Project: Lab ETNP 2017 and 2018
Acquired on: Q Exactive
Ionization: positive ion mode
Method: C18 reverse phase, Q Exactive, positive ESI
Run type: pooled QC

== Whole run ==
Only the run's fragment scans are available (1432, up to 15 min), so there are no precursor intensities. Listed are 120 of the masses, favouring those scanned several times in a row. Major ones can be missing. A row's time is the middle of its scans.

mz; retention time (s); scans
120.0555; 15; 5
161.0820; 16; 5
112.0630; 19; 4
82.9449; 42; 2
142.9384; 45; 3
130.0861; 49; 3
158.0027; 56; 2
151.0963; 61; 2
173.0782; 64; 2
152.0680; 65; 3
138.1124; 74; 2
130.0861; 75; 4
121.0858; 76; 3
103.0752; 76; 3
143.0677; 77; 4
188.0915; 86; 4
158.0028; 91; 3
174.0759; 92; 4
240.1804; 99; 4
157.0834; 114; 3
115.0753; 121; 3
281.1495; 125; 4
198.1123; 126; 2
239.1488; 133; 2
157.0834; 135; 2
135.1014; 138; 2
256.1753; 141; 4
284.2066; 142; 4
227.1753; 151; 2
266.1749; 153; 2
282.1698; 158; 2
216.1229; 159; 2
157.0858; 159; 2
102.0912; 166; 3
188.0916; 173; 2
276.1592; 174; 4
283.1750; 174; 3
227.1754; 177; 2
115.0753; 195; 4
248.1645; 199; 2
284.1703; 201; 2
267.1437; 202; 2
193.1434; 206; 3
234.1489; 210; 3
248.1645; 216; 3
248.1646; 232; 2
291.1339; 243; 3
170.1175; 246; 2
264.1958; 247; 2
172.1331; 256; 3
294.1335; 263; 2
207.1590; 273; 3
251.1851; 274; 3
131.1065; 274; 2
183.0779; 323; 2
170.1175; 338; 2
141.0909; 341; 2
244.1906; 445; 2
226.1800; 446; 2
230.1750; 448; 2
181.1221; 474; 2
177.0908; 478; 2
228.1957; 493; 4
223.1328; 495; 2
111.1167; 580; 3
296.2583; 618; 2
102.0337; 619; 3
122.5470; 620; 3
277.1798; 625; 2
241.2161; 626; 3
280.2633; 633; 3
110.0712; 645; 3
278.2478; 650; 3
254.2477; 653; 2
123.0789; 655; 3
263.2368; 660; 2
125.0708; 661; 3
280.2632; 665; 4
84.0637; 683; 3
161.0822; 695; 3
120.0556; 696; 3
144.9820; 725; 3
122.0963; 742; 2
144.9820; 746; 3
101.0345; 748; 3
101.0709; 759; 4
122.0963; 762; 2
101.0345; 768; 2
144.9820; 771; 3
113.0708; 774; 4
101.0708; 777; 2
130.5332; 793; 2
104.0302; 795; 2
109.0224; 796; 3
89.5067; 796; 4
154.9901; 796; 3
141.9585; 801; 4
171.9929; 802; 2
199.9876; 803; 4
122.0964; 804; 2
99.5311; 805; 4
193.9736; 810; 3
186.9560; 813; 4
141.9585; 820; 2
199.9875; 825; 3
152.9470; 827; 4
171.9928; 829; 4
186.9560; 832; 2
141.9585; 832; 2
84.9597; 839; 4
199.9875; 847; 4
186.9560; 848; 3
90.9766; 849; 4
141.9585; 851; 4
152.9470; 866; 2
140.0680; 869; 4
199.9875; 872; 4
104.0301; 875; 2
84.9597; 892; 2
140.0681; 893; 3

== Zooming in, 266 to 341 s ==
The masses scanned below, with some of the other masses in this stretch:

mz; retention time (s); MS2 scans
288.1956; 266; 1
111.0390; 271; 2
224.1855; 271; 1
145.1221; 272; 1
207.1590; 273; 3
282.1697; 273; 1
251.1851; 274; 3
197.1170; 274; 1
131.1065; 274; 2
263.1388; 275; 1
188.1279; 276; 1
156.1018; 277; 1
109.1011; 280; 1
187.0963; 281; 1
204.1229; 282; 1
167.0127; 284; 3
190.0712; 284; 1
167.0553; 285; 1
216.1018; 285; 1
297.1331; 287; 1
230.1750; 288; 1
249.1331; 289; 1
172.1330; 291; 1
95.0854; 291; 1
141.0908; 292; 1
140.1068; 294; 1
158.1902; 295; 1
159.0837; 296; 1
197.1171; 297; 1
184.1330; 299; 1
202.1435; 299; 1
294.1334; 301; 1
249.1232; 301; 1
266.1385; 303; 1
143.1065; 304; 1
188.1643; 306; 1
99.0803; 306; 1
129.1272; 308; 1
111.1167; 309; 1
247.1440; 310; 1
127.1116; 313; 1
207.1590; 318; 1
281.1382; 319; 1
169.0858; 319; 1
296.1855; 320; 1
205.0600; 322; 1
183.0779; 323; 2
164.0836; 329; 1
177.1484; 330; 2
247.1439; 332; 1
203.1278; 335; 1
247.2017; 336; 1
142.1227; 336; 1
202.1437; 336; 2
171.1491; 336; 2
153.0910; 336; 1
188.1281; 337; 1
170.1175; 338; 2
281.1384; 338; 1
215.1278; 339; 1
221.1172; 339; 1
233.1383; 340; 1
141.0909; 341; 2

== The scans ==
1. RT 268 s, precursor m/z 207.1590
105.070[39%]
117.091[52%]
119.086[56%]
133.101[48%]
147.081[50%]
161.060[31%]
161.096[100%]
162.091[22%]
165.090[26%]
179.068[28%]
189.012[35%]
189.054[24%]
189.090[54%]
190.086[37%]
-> Ion formula C10H23O4+; adduct and structure open. A better scan would help confirm this.

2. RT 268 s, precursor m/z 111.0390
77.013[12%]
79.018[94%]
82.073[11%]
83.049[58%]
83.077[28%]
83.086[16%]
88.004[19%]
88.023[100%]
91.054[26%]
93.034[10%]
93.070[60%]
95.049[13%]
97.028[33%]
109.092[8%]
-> Unassigned.

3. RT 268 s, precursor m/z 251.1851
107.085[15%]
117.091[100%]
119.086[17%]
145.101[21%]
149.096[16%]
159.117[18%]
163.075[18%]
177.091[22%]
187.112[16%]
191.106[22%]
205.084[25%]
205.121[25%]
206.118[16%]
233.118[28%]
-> Ranked ion formulas (unconfirmed): C12H27O5+, score 0.14. Low-mass fragments fit 117.091 C6H13O2+.

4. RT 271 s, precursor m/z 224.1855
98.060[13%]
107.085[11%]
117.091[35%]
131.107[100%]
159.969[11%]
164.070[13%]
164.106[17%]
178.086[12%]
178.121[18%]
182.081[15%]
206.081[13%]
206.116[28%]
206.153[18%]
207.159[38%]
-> Tentative composition C10H26NO4+. (p = 0.81).
Peak assignments: 207.159 C10H23O4+; 131.107 C7H15O2+; 117.091 C6H13O2+; 107.085 C8H11+; 98.060 C5H8NO+

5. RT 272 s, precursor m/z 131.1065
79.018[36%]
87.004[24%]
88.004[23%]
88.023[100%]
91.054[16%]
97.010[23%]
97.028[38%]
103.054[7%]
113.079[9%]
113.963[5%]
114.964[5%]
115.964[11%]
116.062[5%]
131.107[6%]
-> Tentative composition C7H15O2+. Much of the strong signal is not assigned to this ion.

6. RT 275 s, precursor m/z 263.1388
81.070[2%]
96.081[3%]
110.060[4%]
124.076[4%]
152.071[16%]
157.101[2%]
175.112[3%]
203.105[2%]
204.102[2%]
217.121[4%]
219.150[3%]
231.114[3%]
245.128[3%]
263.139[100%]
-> Ion formula C14H19N2O3+; adduct and structure open. A better scan would help confirm this. (p = 0.96).
Peak assignments: 263.139 C14H19N2O3+ (precursor); 245.128 C14H17N2O2+; 231.114 C13H15N2O2+; 204.102 C12H14NO2+; 175.112 C12H15O+; 157.101 C12H13+; 152.071 C8H10NO2+; 124.076 C7H10NO+; 110.060 C6H8NO+; 96.081 C6H10N+; 81.070 C6H9+

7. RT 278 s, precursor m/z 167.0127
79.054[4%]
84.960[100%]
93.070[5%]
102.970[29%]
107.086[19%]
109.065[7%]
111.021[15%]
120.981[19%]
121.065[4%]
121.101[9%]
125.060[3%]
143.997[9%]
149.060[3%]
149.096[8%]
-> Reads as inorganic or metal-containing ion. A better scan would help confirm this. (p = 0.78)

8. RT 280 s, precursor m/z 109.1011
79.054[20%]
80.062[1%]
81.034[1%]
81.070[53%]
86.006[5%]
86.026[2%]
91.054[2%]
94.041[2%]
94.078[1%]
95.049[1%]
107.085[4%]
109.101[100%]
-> Ion formula C8H13+; adduct and structure open. (p = 1.00).
Peak assignments: 109.101 C8H13+ (precursor); 81.070 C6H9+; 79.054 C6H7+

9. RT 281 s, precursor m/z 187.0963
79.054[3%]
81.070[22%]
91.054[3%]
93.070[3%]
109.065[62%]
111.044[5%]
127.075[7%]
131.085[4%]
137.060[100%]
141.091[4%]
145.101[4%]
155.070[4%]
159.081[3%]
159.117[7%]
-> Ion formula C9H15O4+; adduct and structure open. (p = 1.00).
Peak assignments: 137.060 C8H9O2+; 127.075 C7H11O2+; 111.044 C6H7O2+; 109.065 C7H9O+; 81.070 C6H9+

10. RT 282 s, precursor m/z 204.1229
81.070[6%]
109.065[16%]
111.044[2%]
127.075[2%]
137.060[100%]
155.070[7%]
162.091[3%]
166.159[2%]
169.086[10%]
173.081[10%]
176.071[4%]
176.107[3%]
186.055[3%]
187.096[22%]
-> Ion formula C9H18NO4+; adduct and structure open. (p = 1.00).
Peak assignments: 187.096 C9H15O4+; 173.081 C8H13O4+; 169.086 C9H13O3+; 155.070 C8H11O3+; 137.060 C8H9O2+; 109.065 C7H9O+; 81.070 C6H9+

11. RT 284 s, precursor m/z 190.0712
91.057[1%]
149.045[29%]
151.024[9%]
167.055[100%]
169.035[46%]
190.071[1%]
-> Reads as siloxane background ion. (p = 0.95)

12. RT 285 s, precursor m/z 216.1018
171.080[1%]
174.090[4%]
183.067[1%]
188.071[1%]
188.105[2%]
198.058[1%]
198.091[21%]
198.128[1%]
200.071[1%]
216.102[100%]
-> C13H14NO2+; most likely C13H13NO2 as [M+H]+. No structure assigned. (p = 0.91).
Peak assignments: 216.102 C13H14NO2+ (precursor); 200.071 C12H10NO2+; 198.091 C13H12NO+; 188.071 C11H10NO2+; 174.090 C11H12NO+

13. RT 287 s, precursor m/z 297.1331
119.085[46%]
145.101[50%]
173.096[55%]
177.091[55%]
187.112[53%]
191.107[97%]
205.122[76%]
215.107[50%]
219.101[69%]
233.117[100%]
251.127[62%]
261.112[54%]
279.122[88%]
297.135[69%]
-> C15H21O6+; most likely C15H20O6 as [M+H]+. No structure assigned. (p = 0.98).
Peak assignments: 297.135 C15H21O6+ (precursor); 279.122 C15H19O5+; 261.112 C15H17O4+; 251.127 C14H19O4+; 233.117 C14H17O3+; 219.101 C13H15O3+; 215.107 C14H15O2+; 205.122 C13H17O2+; 191.107 C12H15O2+; 187.112 C13H15O+; 177.091 C11H13O2+; 173.096 C12H13O+; 145.101 C11H13+; 119.085 C9H11+

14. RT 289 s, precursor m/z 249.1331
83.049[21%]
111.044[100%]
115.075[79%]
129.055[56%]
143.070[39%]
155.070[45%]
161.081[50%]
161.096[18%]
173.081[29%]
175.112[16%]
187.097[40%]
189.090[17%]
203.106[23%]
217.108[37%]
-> C11H21O6+; most likely C11H20O6 as [M+H]+. No structure assigned. (p = 0.97).
Peak assignments: 217.108 C10H17O5+; 187.097 C9H15O4+; 173.081 C8H13O4+; 161.081 C7H13O4+; 155.070 C8H11O3+; 143.070 C7H11O3+; 129.055 C6H9O3+; 115.075 C6H11O2+; 111.044 C6H7O2+; 83.049 C5H7O+

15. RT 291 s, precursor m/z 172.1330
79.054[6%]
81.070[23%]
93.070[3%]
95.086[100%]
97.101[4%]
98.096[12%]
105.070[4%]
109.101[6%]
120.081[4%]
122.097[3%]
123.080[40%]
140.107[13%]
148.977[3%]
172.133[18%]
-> Ion formula C9H18NO2+; adduct and structure open. (p = 0.97).
Peak assignments: 172.133 C9H18NO2+ (precursor); 140.107 C8H14NO+; 123.080 C8H11O+; 120.081 C8H10N+; 109.101 C8H13+; 98.096 C6H12N+; 95.086 C7H11+; 81.070 C6H9+; 79.054 C6H7+

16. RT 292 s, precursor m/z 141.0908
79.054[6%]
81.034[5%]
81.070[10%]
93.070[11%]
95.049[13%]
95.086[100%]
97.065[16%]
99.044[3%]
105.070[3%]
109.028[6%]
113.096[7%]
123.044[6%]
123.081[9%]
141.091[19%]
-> Ion formula C8H13O2+; adduct and structure open. (p = 1.00).
Peak assignments: 141.091 C8H13O2+ (precursor); 123.081 C8H11O+; 113.096 C7H13O+; 97.065 C6H9O+; 95.086 C7H11+; 95.049 C6H7O+; 93.070 C7H9+; 81.070 C6H9+; 81.034 C5H5O+; 79.054 C6H7+
Ranked candidates: 3-(oxan-2-yl)propanoic acid, O=C(O)CCC1CCCCO1 as [M+H-H2O]+ 0.22; Dimedone, CC1(C)CC(=O)CC(=O)C1 as [M+H]+ 0.10; 5-(1-hydroxy-2-methylpropyl)oxolan-2-one, CC(C)C(O)C1CCC(=O)O1 as [M+H-H2O]+ 0.06; other 0.62

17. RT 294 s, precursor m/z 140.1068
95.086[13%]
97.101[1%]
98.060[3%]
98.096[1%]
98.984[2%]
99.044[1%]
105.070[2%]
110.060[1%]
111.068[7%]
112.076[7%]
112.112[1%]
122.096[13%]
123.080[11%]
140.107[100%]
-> Ion formula C8H14NO+; adduct and structure open. (p = 0.99).
Peak assignments: 140.107 C8H14NO+ (precursor); 123.080 C8H11O+; 122.096 C8H12N+; 112.112 C7H14N+; 112.076 C6H10NO+; 110.060 C6H8NO+; 105.070 C8H9+; 98.096 C6H12N+; 98.060 C5H8NO+; 97.101 C7H13+; 95.086 C7H11+

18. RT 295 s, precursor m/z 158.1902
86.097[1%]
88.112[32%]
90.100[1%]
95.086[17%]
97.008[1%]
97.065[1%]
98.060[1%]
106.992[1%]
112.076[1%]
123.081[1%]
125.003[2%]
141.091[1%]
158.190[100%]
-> Ion formula C10H24N+; adduct and structure open. (p = 1.00). Class: Organonitrogen compounds.
Peak assignments: 158.190 C10H24N+ (precursor); 88.112 C5H14N+

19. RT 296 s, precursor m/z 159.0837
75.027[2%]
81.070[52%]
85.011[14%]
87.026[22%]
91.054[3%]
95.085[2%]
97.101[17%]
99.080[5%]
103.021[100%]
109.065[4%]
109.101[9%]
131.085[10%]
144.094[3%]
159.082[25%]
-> Ion formula C8H15OS+; adduct and structure open. (p = 0.98).
Peak assignments: 109.101 C8H13+; 109.065 C7H9O+; 103.021 C4H7OS+; 99.080 C6H11O+; 97.101 C7H13+; 87.026 C4H7S+; 85.011 C4H5S+; 81.070 C6H9+

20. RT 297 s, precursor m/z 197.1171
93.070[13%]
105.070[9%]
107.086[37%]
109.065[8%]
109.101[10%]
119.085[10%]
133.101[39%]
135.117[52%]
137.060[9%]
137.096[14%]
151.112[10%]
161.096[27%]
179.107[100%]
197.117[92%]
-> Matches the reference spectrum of Loliolide. Formula C11H16O3, ion [M+H]+, structure CC1(C)CC(O)CC2(C)OC(=O)C=C12. (Organoheterocyclic compounds / Benzofurans).
Peak assignments: 197.117 C11H17O3+ (precursor); 179.107 C11H15O2+; 161.096 C11H13O+; 151.112 C10H15O+; 137.096 C9H13O+; 137.060 C8H9O2+; 135.117 C10H15+; 133.101 C10H13+; 119.085 C9H11+; 109.101 C8H13+; 109.065 C7H9O+; 107.086 C8H11+; 105.070 C8H9+; 93.070 C7H9+

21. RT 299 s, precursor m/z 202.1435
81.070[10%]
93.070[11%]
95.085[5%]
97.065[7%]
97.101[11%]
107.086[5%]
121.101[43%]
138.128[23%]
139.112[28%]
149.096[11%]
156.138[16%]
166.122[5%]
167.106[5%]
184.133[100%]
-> C10H20NO3+; most likely C10H19NO3 as [M+H]+. No structure assigned. (p = 1.00). Class: Fatty Acyls.
Peak assignments: 184.133 C10H18NO2+; 167.106 C10H15O2+; 166.122 C10H16NO+; 156.138 C9H18NO+; 149.096 C10H13O+; 139.112 C9H15O+; 138.128 C9H16N+; 121.101 C9H13+; 107.086 C8H11+; 97.101 C7H13+; 97.065 C6H9O+; 95.085 C7H11+; 93.070 C7H9+; 81.070 C6H9+
Ranked candidates for C10H19NO3 [M+H]+: 10-amino-10-oxodecanoic acid, NC(=O)CCCCCCCCC(=O)O 0.45; 8-amino-3,6-dimethyl-8-oxooctanoic acid, CC(CCC(C)CC(=O)O)CC(N)=O 0.08; other 0.47

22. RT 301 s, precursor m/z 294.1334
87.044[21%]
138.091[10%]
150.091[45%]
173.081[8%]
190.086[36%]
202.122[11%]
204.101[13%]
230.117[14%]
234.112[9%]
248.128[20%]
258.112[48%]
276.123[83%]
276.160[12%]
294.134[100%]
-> C15H20NO5+; most likely C15H19NO5 as [M+H]+. No structure assigned. (p = 0.80).
Peak assignments: 294.134 C15H20NO5+ (precursor); 276.123 C15H18NO4+; 258.112 C15H16NO3+; 248.128 C14H18NO3+; 234.112 C13H16NO3+; 230.117 C14H16NO2+; 204.101 C12H14NO2+; 202.122 C13H16NO+; 190.086 C11H12NO2+; 173.081 C8H13O4+; 150.091 C9H12NO+; 138.091 C8H12NO+; 87.044 C4H7O2+

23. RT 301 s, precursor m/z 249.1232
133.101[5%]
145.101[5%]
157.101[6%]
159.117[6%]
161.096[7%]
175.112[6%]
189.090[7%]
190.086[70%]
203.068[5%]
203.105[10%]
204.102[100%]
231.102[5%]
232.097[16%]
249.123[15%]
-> C13H17N2O3+; most likely C13H16N2O3 as [M+H]+. No structure assigned. (p = 0.89).
Peak assignments: 249.123 C13H17N2O3+ (precursor); 232.097 C13H14NO3+; 204.102 C12H14NO2+; 190.086 C11H12NO2+; 189.090 C12H13O2+; 175.112 C12H15O+; 161.096 C11H13O+; 159.117 C12H15+; 157.101 C12H13+; 145.101 C11H13+; 133.101 C10H13+
Ranked candidates for C13H16N2O3 [M+H]+: 2-(5-methoxy-1,3-dimethyl-2-oxoindol-3-yl)acetamide, COc1ccc2c(c1)C(C)(CC(N)=O)C(=O)N2C 0.30; other 0.70

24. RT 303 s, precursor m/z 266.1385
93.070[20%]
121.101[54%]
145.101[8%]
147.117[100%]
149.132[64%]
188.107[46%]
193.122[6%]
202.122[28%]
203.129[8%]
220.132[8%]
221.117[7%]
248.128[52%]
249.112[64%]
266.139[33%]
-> Ion formula C14H20NO4+; adduct and structure open. (p = 0.99).
Peak assignments: 266.139 C14H20NO4+ (precursor); 249.112 C14H17O4+; 248.128 C14H18NO3+; 221.117 C13H17O3+; 220.132 C13H18NO2+; 202.122 C13H16NO+; 193.122 C12H17O2+; 188.107 C12H14NO+; 149.132 C11H17+; 147.117 C11H15+; 145.101 C11H13+; 121.101 C9H13+; 93.070 C7H9+

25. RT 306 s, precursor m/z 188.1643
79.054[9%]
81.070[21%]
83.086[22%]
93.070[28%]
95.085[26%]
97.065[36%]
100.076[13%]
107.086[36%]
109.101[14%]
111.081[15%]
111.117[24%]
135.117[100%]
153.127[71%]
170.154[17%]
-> Ion formula C10H22NO2+; adduct and structure open. (p = 1.00).
Peak assignments: 170.154 C10H20NO+; 153.127 C10H17O+; 135.117 C10H15+; 111.117 C8H15+; 111.081 C7H11O+; 109.101 C8H13+; 107.086 C8H11+; 100.076 C5H10NO+; 97.065 C6H9O+; 95.085 C7H11+; 93.070 C7H9+; 83.086 C6H11+; 81.070 C6H9+; 79.054 C6H7+

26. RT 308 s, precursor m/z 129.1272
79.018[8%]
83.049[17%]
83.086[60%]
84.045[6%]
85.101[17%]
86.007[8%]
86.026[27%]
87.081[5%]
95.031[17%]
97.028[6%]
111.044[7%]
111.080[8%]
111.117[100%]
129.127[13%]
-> Ion formula C8H17O+; adduct and structure open. (p = 1.00).
Peak assignments: 129.127 C8H17O+ (precursor); 111.117 C8H15+; 87.081 C5H11O+; 85.101 C6H13+; 83.086 C6H11+

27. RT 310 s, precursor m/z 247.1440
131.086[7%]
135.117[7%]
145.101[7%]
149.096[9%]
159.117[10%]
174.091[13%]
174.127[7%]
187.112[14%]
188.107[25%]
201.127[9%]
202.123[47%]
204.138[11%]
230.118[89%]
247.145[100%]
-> Ion formula C14H19N2O2+; adduct and structure open. (p = 0.97).
Peak assignments: 247.145 C14H19N2O2+ (precursor); 230.118 C14H16NO2+; 204.138 C13H18NO+; 202.123 C13H16NO+; 188.107 C12H14NO+; 187.112 C13H15O+; 174.127 C12H16N+; 174.091 C11H12NO+; 159.117 C12H15+; 149.096 C10H13O+; 145.101 C11H13+; 135.117 C10H15+; 131.086 C10H11+

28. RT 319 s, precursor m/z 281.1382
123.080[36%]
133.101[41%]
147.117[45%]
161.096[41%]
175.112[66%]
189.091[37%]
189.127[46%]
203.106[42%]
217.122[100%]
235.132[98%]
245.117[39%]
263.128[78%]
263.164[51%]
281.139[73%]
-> C15H21O5+; most likely C15H20O5 as [M+H]+. No structure assigned. (p = 0.89).
Peak assignments: 281.139 C15H21O5+ (precursor); 263.128 C15H19O4+; 245.117 C15H17O3+; 235.132 C14H19O3+; 217.122 C14H17O2+; 203.106 C13H15O2+; 189.127 C13H17O+; 189.091 C12H13O2+; 175.112 C12H15O+; 161.096 C11H13O+; 147.117 C11H15+; 133.101 C10H13+; 123.080 C8H11O+

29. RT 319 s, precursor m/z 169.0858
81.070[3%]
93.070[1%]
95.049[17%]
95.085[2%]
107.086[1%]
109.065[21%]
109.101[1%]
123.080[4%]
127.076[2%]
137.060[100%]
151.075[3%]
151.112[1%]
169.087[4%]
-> Ion formula C9H13O3+; adduct and structure open. (p = 0.99).
Peak assignments: 169.087 C9H13O3+ (precursor); 137.060 C8H9O2+; 109.065 C7H9O+; 95.049 C6H7O+

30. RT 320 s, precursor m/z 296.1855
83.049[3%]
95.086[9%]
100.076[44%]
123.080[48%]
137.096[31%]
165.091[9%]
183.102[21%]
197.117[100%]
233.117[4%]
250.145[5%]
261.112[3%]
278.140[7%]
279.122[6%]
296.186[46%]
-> Ion formula C16H26NO4+; adduct and structure open. (p = 0.98).
Peak assignments: 296.186 C16H26NO4+ (precursor); 250.145 C14H20NO3+; 197.117 C11H17O3+; 183.102 C10H15O3+; 165.091 C10H13O2+; 137.096 C9H13O+; 123.080 C8H11O+; 100.076 C5H10NO+; 95.086 C7H11+

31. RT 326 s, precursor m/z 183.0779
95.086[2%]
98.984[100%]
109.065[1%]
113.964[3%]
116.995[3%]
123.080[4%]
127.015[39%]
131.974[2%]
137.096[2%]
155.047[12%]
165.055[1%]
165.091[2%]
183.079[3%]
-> C6H15O4P, seen as [M+H]+; assigned to Triethyl phosphate, CCOP(=O)(OCC)OCC. (p = 0.98). Class: Organic phosphoric acids and derivatives.
Peak assignments: 183.079 C6H16O4P+ (precursor); 155.047 C4H12O4P+; 127.015 C2H8O4P+; 98.984 H4O4P+
Ranked candidates for C6H15O4P [M+H]+: Triethyl phosphate, CCOP(=O)(OCC)OCC 0.98; other 0.02

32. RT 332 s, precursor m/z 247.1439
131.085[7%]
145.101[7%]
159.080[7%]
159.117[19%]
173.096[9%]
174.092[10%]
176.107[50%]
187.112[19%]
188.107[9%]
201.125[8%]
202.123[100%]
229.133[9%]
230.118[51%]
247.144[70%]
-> Ion formula C14H19N2O2+; adduct and structure open. (p = 0.99).
Peak assignments: 247.144 C14H19N2O2+ (precursor); 230.118 C14H16NO2+; 229.133 C14H17N2O+; 202.123 C13H16NO+; 188.107 C12H14NO+; 187.112 C13H15O+; 176.107 C11H14NO+; 174.092 C11H12NO+; 173.096 C12H13O+; 159.117 C12H15+; 159.080 C11H11O+; 145.101 C11H13+; 131.085 C10H11+

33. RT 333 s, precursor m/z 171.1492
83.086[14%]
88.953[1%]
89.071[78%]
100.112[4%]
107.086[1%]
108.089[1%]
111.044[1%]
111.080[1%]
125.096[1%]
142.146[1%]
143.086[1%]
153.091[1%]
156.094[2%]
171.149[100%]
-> C9H19N2O+; most likely C9H18N2O as [M+H]+. No structure assigned. (p = 0.93).
Peak assignments: 171.149 C9H19N2O+ (precursor); 100.112 C6H14N+; 89.071 C3H9N2O+; 83.086 C6H11+
Ranked candidates for C9H18N2O [M+H]+: 2-amino-N-cyclohexylpropanamide, CC(N)C(=O)NC1CCCCC1 0.08; 2-(methylamino)-N-(1-methylcyclopentyl)acetamide, CNCC(=O)NC1(C)CCCC1 0.04; 1-Cyclohexyl-3-ethylurea, CCNC(=O)NC1CCCCC1 0.04; other 0.84

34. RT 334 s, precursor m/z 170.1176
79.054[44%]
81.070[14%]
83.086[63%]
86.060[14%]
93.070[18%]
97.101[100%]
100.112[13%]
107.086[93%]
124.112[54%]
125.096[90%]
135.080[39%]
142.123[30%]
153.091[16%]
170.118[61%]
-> Ion formula C9H16NO2+; adduct and structure open. May be an in-source fragment. (p = 1.00).
Peak assignments: 170.118 C9H16NO2+ (precursor); 153.091 C9H13O2+; 142.123 C8H16NO+; 135.080 C9H11O+; 125.096 C8H13O+; 124.112 C8H14N+; 107.086 C8H11+; 100.112 C6H14N+; 97.101 C7H13+; 93.070 C7H9+; 86.060 C4H8NO+; 83.086 C6H11+; 81.070 C6H9+; 79.054 C6H7+

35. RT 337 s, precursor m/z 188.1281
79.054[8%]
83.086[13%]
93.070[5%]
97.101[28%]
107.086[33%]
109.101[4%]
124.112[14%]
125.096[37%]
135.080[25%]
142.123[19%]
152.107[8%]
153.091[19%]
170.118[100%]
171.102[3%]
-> Tentatively 9-amino-9-oxononanoic acid, NC(=O)CCCCCCCC(=O)O (C9H17NO3, [M+H]+). (p = 0.53). Class: Fatty Acyls.
Peak assignments: 170.118 C9H16NO2+; 153.091 C9H13O2+; 152.107 C9H14NO+; 142.123 C8H16NO+; 135.080 C9H11O+; 125.096 C8H13O+; 124.112 C8H14N+; 107.086 C8H11+; 97.101 C7H13+; 93.070 C7H9+; 83.086 C6H11+; 79.054 C6H7+
Ranked candidates for C9H17NO3 [M+H]+: 9-amino-9-oxononanoic acid, NC(=O)CCCCCCCC(=O)O 0.53; 8-amino-7-oxononanoic acid, CC(N)C(=O)CCCCCC(=O)O 0.07; 8-amino-2-methyl-8-oxooctanoic acid, CC(CCCCCC(N)=O)C(=O)O 0.05; other 0.35

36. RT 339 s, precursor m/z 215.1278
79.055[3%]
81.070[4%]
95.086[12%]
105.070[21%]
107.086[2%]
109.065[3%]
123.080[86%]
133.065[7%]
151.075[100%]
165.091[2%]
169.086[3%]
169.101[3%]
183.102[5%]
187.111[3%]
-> C11H19O4+; most likely C11H18O4 as [M+H]+. No structure assigned. (p = 0.93).
Peak assignments: 183.102 C10H15O3+; 151.075 C9H11O2+; 133.065 C9H9O+; 123.080 C8H11O+; 105.070 C8H9+; 95.086 C7H11+; 81.070 C6H9+

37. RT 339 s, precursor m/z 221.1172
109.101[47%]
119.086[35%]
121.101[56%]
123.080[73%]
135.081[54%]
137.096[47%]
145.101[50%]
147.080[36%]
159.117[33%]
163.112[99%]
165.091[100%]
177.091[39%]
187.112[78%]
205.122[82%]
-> Ion formula C13H17O3+; adduct and structure open. (p = 0.96).
Peak assignments: 177.091 C11H13O2+; 165.091 C10H13O2+; 163.112 C11H15O+; 159.117 C12H15+; 147.080 C10H11O+; 145.101 C11H13+; 137.096 C9H13O+; 135.081 C9H11O+; 123.080 C8H11O+; 121.101 C9H13+; 119.086 C9H11+; 109.101 C8H13+

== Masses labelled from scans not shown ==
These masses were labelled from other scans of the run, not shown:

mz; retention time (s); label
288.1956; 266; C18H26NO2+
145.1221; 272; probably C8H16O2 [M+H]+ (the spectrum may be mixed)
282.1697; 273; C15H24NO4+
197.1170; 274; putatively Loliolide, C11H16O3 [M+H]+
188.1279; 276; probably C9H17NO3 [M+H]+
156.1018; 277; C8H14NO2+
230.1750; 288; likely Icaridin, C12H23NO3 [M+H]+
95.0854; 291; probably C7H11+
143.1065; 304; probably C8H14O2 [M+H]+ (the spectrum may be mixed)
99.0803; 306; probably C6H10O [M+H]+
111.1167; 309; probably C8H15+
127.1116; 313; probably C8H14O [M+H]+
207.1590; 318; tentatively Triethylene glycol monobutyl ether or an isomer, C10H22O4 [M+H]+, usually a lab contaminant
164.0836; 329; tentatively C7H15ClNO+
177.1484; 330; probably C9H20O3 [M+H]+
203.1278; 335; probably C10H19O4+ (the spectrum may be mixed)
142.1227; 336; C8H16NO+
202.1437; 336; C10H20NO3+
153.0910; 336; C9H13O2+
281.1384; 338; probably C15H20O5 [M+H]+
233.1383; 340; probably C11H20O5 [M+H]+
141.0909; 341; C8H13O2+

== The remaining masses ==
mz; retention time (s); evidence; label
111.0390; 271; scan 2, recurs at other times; unlabelled (perhaps background, or a peak's tail)
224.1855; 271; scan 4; tentatively C10H26NO4+
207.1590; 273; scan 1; probably C10H23O4+
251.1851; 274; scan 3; unlabelled
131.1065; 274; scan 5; tentatively C7H15O2+ (the spectrum may be mixed)
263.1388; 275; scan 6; probably C14H19N2O3+
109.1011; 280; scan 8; C8H13+
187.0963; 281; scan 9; C9H15O4+
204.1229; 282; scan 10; C9H18NO4+
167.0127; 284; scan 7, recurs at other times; probably an inorganic or metal-containing ion (perhaps background, or a peak's tail)
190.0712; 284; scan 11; probably a siloxane background ion
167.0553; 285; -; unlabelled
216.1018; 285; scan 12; probably C13H13NO2 [M+H]+
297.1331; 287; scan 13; probably C15H20O6 [M+H]+
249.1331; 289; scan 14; probably C11H20O6 [M+H]+
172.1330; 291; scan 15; C9H18NO2+
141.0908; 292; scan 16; C8H13O2+
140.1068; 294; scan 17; C8H14NO+
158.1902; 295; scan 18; C10H24N+
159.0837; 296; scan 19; C8H15OS+
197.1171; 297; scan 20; putatively Loliolide, C11H16O3 [M+H]+
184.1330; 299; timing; probably [M+H-H2O]+ of the molecule that gives 202.1435 (C10H19NO3)
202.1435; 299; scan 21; probably C10H19NO3 [M+H]+
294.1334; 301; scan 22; probably C15H19NO5 [M+H]+
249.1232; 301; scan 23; probably C13H16N2O3 [M+H]+
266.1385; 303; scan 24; C14H20NO4+
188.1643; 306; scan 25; C10H22NO2+
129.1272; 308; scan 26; C8H17O+
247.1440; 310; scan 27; C14H19N2O2+
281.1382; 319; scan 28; probably C15H20O5 [M+H]+
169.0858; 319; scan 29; C9H13O3+
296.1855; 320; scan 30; C16H26NO4+
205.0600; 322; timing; probably [M+Na]+ of the molecule that gives 183.0779 (Triethyl phosphate), usually a lab contaminant
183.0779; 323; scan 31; Triethyl phosphate, C6H15O4P [M+H]+, usually a lab contaminant
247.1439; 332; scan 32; C14H19N2O2+
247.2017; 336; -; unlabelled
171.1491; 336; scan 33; probably C9H18N2O [M+H]+
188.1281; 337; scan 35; tentatively 9-amino-9-oxononanoic acid, C9H17NO3 [M+H]+
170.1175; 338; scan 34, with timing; probably [M+H-H2O]+ of the molecule that gives 188.1281 (tentatively 9-amino-9-oxononanoic acid)
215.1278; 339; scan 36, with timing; probably [M+H-H2O]+ of the molecule that gives 233.1383 (C11H20O5)
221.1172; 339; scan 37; C13H17O3+

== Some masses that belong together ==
- At 299 s, 2 masses probably come from one molecule, C10H19NO3: 202.1435 [M+H]+ and 184.1330 [M+H-H2O]+.
- At 323 s, 2 masses probably come from one molecule, Triethyl phosphate (C6H15O4P), usually a lab contaminant: 183.0779 [M+H]+ and 205.0600 [M+Na]+.
- At 337 s, 2 masses probably come from one molecule, tentatively 9-amino-9-oxononanoic acid (C9H17NO3): 188.1281 [M+H]+ and 170.1175 [M+H-H2O]+.
- At 340 s, 2 masses probably come from one molecule, C11H20O5: 233.1383 [M+H]+ and 215.1278 [M+H-H2O]+.